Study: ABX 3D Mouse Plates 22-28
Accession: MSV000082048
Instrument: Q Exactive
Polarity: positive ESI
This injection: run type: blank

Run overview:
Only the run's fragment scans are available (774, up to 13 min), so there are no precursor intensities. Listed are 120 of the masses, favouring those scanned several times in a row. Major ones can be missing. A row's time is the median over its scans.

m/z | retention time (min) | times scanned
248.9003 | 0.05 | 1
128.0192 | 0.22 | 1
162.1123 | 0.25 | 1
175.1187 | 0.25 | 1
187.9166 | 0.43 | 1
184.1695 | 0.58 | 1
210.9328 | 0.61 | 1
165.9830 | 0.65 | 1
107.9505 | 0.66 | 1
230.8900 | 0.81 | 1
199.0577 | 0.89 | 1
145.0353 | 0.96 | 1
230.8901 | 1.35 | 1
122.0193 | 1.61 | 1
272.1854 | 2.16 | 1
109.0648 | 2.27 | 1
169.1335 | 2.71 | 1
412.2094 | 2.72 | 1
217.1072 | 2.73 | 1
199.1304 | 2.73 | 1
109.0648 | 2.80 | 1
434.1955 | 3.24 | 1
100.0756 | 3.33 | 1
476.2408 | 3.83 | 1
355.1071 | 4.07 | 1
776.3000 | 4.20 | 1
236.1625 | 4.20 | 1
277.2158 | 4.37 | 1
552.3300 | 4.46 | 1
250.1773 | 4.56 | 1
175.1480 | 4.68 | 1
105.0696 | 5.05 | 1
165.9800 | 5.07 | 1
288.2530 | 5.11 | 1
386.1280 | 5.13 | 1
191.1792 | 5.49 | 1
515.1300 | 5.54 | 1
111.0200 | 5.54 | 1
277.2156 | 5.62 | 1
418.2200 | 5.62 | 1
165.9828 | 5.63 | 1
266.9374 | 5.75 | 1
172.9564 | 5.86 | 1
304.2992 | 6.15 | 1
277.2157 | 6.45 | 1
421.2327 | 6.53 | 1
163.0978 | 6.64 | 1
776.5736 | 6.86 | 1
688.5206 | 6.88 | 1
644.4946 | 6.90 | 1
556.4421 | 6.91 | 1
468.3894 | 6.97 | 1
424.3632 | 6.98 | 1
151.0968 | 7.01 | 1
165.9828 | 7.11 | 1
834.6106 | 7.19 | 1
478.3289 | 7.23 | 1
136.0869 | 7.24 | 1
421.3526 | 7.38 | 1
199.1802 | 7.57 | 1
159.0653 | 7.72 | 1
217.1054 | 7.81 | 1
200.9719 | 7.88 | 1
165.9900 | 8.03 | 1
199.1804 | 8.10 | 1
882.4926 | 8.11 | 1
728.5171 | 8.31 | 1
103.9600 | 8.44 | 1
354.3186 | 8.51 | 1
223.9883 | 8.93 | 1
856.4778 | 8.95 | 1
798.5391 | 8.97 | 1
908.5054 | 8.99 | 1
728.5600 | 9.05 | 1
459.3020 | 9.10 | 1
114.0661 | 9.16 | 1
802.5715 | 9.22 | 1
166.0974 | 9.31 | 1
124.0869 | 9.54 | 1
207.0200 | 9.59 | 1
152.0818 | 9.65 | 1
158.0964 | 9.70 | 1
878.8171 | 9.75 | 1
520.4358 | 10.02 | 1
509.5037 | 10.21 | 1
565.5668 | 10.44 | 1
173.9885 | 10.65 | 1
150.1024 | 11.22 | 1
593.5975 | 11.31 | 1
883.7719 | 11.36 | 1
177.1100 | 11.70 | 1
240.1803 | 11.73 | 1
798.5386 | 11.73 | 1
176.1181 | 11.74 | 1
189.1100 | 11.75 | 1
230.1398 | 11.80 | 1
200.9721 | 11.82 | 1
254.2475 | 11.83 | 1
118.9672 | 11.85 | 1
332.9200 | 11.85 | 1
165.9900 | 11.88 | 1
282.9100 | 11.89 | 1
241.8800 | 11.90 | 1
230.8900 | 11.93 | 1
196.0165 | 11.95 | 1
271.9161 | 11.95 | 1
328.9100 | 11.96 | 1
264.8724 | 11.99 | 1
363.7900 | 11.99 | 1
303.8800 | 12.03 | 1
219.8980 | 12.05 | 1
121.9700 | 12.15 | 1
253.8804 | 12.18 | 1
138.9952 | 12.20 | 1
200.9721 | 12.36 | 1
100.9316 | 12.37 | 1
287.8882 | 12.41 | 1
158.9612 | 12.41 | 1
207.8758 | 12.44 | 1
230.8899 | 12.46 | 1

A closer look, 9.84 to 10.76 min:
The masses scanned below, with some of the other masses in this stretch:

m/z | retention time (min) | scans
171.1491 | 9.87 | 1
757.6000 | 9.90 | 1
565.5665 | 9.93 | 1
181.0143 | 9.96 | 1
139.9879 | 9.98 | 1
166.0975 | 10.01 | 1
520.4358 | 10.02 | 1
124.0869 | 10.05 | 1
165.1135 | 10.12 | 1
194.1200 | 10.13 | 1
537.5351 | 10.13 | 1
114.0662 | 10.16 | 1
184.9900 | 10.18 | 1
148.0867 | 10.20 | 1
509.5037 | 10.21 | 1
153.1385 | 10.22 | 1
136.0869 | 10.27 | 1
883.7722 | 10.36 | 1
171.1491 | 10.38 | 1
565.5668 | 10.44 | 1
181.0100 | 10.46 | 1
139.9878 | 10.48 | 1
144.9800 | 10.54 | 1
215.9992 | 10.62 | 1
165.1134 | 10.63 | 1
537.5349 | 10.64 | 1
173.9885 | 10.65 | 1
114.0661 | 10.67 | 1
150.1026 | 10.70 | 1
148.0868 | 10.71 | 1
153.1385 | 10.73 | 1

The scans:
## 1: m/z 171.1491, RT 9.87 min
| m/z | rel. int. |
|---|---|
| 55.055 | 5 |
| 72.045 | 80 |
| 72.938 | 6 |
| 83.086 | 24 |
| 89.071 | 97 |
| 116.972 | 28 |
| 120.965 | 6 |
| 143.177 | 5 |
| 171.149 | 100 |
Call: Tentatively 3-Cyclohexyl-1,1-dimethylurea, CN(C)C(=O)NC1CCCCC1 (C9H18N2O, [M+H]+). Confidence 0.58.
Assigned peaks:
  55.055: C4H7+
  72.045: C3H6NO+
  83.086: C6H11+
  89.071: C3H9N2O+
  171.149: precursor
Ranked candidates for C9H18N2O [M+H]+:
  0.58 3-Cyclohexyl-1,1-dimethylurea, CN(C)C(=O)NC1CCCCC1
  0.42 not listed

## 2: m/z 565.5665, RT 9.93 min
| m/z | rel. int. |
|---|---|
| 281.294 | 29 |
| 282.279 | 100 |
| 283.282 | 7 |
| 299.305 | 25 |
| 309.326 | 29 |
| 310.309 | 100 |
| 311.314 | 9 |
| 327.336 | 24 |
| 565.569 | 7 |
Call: Likely N-[2-(hexadecanoylamino)ethyl]octadecanamide, CCCCCCCCCCCCCCCCCC(=O)NCCNC(=O)CCCCCCCCCCCCCCC or a close isomer (C36H72N2O2, [M+H]+). Confidence 0.73. Likely class: Fatty Acyls.
Assigned peaks:
  281.294: C18H37N2+
  282.279: C18H36NO+
  299.305: C18H39N2O+
  309.326: C20H41N2+
  310.309: C20H40NO+
  327.336: C20H43N2O+
  565.569: precursor

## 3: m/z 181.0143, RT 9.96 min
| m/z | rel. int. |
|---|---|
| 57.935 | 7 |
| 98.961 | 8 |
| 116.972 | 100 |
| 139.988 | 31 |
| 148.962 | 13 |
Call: Reads as inorganic or metal-containing ion. Confidence 0.80.

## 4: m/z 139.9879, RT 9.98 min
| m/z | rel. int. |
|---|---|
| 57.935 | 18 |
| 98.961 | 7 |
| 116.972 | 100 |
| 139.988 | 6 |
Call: Reads as inorganic or metal-containing ion. Confidence 0.80.

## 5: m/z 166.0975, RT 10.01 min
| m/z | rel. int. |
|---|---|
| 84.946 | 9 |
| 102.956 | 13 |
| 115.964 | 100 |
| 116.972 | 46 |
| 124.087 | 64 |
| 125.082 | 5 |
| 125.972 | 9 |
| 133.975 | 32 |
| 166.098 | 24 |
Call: The ion is C8H12N3O+. A better scan would help confirm this. Some main peaks are unassigned, so the spectrum may be mixed.

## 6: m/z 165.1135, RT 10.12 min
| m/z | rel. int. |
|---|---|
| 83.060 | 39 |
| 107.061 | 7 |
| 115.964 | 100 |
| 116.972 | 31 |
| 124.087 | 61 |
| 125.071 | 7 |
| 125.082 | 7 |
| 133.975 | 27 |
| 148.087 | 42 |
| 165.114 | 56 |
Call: Tentative composition C8H13N4+.

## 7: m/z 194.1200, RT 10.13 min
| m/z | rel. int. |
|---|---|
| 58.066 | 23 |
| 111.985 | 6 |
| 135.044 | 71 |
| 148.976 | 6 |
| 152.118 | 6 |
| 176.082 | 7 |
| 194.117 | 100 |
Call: Likely formula C11H15NO2 ([M+H]+, ion C11H16NO2+). Confidence 0.85.
Assigned peaks:
  58.066: C3H8N+
  135.044: C8H7O2+
  194.117: precursor
Ranked candidates for C11H15NO2 [M+H]+:
  0.35 Butyl 4-aminobenzoate, CCCCOC(=O)c1ccc(N)cc1
  0.04 pentyl pyridine-4-carboxylate, CCCCCOC(=O)c1ccncc1
  0.61 not listed

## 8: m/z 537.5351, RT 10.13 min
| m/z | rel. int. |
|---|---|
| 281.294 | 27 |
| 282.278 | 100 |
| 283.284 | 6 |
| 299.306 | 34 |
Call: Tentatively N-[2-(hexadecanoylamino)ethyl]hexadecanamide, CCCCCCCCCCCCCCCC(=O)NCCNC(=O)CCCCCCCCCCCCCCC or a related isomer (C34H68N2O2, [M+H]+). Confidence 0.68. Likely class: Fatty Acyls.
Assigned peaks:
  282.278: C18H36NO+
  299.306: C18H39N2O+

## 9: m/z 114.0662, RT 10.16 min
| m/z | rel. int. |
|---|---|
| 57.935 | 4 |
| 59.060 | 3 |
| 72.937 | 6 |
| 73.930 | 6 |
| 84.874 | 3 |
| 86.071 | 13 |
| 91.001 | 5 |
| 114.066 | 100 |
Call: Tentatively Creatinine, CN1CC(=O)NC1=N (C4H7N3O, [M+H]+).

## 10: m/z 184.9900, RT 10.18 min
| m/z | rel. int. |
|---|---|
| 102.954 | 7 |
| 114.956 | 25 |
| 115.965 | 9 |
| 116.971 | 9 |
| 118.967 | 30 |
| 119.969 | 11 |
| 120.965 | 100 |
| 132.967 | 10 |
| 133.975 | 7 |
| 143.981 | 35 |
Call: Reads as inorganic or metal-containing ion. Confidence 0.80.

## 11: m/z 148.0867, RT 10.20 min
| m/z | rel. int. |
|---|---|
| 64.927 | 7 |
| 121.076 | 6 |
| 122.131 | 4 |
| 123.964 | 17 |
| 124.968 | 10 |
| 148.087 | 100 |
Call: Tentative composition C8H10N3+. A better scan would help confirm this.

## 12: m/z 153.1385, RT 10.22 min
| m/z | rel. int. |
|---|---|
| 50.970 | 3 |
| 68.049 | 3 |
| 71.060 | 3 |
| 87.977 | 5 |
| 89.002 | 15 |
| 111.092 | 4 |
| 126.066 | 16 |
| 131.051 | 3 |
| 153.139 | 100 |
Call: The ion is C9H17N2+. This ion alone may not settle the call.

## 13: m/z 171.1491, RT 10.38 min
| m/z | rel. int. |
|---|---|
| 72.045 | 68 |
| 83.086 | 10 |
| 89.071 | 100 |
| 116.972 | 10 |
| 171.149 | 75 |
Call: Likely formula C9H18N2O ([M+H]+, ion C9H19N2O+). Confidence 0.90.
Assigned peaks:
  72.045: C3H6NO+
  83.086: C6H11+
  89.071: C3H9N2O+
  171.149: precursor
Ranked candidates for C9H18N2O [M+H]+:
  0.19 3-Cyclohexyl-1,1-dimethylurea, CN(C)C(=O)NC1CCCCC1
  0.81 not listed

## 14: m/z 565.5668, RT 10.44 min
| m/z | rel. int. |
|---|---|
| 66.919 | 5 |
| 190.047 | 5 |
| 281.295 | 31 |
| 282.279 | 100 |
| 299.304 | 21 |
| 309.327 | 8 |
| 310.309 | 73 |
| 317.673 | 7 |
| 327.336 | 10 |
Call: Likely N-[2-(hexadecanoylamino)ethyl]octadecanamide, CCCCCCCCCCCCCCCCCC(=O)NCCNC(=O)CCCCCCCCCCCCCCC or a close isomer (C36H72N2O2, [M+H]+). Confidence 0.73. Likely class: Fatty Acyls.
Assigned peaks:
  281.295: C18H37N2+
  282.279: C18H36NO+
  299.304: C18H39N2O+
  309.327: C20H41N2+
  310.309: C20H40NO+
  327.336: C20H43N2O+

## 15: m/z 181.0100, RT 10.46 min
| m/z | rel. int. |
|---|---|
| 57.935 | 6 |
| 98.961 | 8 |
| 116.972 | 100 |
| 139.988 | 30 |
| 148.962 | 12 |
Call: Reads as inorganic or metal-containing ion. Confidence 0.80.

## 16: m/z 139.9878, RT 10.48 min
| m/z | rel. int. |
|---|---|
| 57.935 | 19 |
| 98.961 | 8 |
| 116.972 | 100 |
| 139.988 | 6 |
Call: Reads as inorganic or metal-containing ion. Confidence 0.80.

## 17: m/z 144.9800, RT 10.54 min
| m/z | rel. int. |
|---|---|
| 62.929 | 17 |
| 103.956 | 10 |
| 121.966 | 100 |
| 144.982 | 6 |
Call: Reads as inorganic or metal-containing ion. A better scan would help confirm this. Confidence 0.78.

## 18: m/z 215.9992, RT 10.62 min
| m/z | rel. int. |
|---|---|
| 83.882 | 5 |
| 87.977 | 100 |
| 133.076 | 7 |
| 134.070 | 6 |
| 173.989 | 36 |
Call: Precursor loses C2H2O to 173.989. No formula scored well. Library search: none.

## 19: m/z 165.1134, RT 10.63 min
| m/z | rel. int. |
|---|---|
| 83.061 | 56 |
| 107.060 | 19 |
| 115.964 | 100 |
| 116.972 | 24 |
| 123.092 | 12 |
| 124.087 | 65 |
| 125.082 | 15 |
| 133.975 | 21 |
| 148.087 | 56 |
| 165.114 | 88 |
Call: Tentative composition C8H13N4+. Confidence 0.88.
Assigned peaks:
  83.061: C4H7N2+
  107.060: C6H7N2+
  123.092: C7H11N2+
  124.087: C6H10N3+
  125.082: C5H9N4+
  148.087: C8H10N3+
  165.114: precursor

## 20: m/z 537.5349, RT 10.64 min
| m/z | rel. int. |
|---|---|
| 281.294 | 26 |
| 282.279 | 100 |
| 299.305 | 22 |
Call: Likely N-[2-(hexadecanoylamino)ethyl]hexadecanamide, CCCCCCCCCCCCCCCC(=O)NCCNC(=O)CCCCCCCCCCCCCCC or a close isomer (C34H68N2O2, [M+H]+). Confidence 0.72. Likely class: Fatty Acyls.
Assigned peaks:
  281.294: C18H37N2+
  282.279: C18H36NO+
  299.305: C18H39N2O+

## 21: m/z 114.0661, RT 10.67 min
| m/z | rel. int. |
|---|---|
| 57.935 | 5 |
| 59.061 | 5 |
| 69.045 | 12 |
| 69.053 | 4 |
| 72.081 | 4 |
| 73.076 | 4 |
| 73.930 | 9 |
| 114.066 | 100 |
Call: The ion is C4H8N3O+. A better scan would help confirm this.

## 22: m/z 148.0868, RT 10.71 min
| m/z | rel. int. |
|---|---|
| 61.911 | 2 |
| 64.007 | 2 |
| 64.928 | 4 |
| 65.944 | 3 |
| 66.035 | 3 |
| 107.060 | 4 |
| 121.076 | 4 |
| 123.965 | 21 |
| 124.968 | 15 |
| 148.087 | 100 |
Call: Tentative composition C8H10N3+.

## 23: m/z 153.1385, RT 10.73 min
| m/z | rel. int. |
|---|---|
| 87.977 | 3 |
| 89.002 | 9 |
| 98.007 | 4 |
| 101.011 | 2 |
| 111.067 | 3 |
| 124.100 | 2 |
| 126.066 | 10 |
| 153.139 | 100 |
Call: Tentative composition C9H17N2+. A better scan would help confirm this.

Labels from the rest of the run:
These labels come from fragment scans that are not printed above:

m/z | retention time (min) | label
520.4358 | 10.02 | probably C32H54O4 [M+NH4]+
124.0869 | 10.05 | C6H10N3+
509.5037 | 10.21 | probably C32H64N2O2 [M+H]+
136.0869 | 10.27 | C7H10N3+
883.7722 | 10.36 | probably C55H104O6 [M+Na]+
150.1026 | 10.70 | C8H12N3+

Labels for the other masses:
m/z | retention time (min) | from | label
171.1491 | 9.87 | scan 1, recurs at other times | tentatively 3-Cyclohexyl-1,1-dimethylurea, C9H18N2O [M+H]+ (perhaps background, or a peak's tail)
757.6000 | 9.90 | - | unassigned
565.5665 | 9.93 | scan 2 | likely N-[2-(hexadecanoylamino)ethyl]octadecanamide or an isomer, C36H72N2O2 [M+H]+, usually a lab contaminant
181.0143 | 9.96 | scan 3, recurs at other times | probably an inorganic or metal-containing ion (perhaps background, or a peak's tail)
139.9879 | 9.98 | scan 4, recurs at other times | probably an inorganic or metal-containing ion (perhaps background, or a peak's tail)
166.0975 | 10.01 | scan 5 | probably C8H12N3O+ (the spectrum may be mixed)
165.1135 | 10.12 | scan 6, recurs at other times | tentatively C8H13N4+ (perhaps background, or a peak's tail)
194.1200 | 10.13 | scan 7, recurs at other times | probably C11H15NO2 [M+H]+ (perhaps background, or a peak's tail)
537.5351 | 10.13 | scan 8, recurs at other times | tentatively N-[2-(hexadecanoylamino)ethyl]hexadecanamide or an isomer, C34H68N2O2 [M+H]+, usually a lab contaminant (perhaps background, or a peak's tail)
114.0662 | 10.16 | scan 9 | tentatively Creatinine, C4H7N3O [M+H]+
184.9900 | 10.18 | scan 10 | probably an inorganic or metal-containing ion
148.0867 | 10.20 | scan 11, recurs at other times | tentatively C8H10N3+ (perhaps background, or a peak's tail)
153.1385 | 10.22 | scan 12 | probably C9H17N2+
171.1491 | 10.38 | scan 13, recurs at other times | probably C9H18N2O [M+H]+ (perhaps background, or a peak's tail)
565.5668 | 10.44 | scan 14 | likely N-[2-(hexadecanoylamino)ethyl]octadecanamide or an isomer, C36H72N2O2 [M+H]+, usually a lab contaminant
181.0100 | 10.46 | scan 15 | probably an inorganic or metal-containing ion
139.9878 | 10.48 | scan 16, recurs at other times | probably an inorganic or metal-containing ion (perhaps background, or a peak's tail)
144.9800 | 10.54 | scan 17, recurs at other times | probably an inorganic or metal-containing ion (perhaps background, or a peak's tail)
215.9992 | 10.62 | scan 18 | unassigned
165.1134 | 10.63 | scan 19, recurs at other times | tentatively C8H13N4+ (perhaps background, or a peak's tail)
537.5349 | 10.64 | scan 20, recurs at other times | likely N-[2-(hexadecanoylamino)ethyl]hexadecanamide or an isomer, C34H68N2O2 [M+H]+, usually a lab contaminant (perhaps background, or a peak's tail)
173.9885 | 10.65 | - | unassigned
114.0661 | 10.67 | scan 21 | probably C4H8N3O+
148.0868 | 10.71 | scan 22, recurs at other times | tentatively C8H10N3+ (perhaps background, or a peak's tail)
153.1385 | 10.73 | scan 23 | tentatively C9H17N2+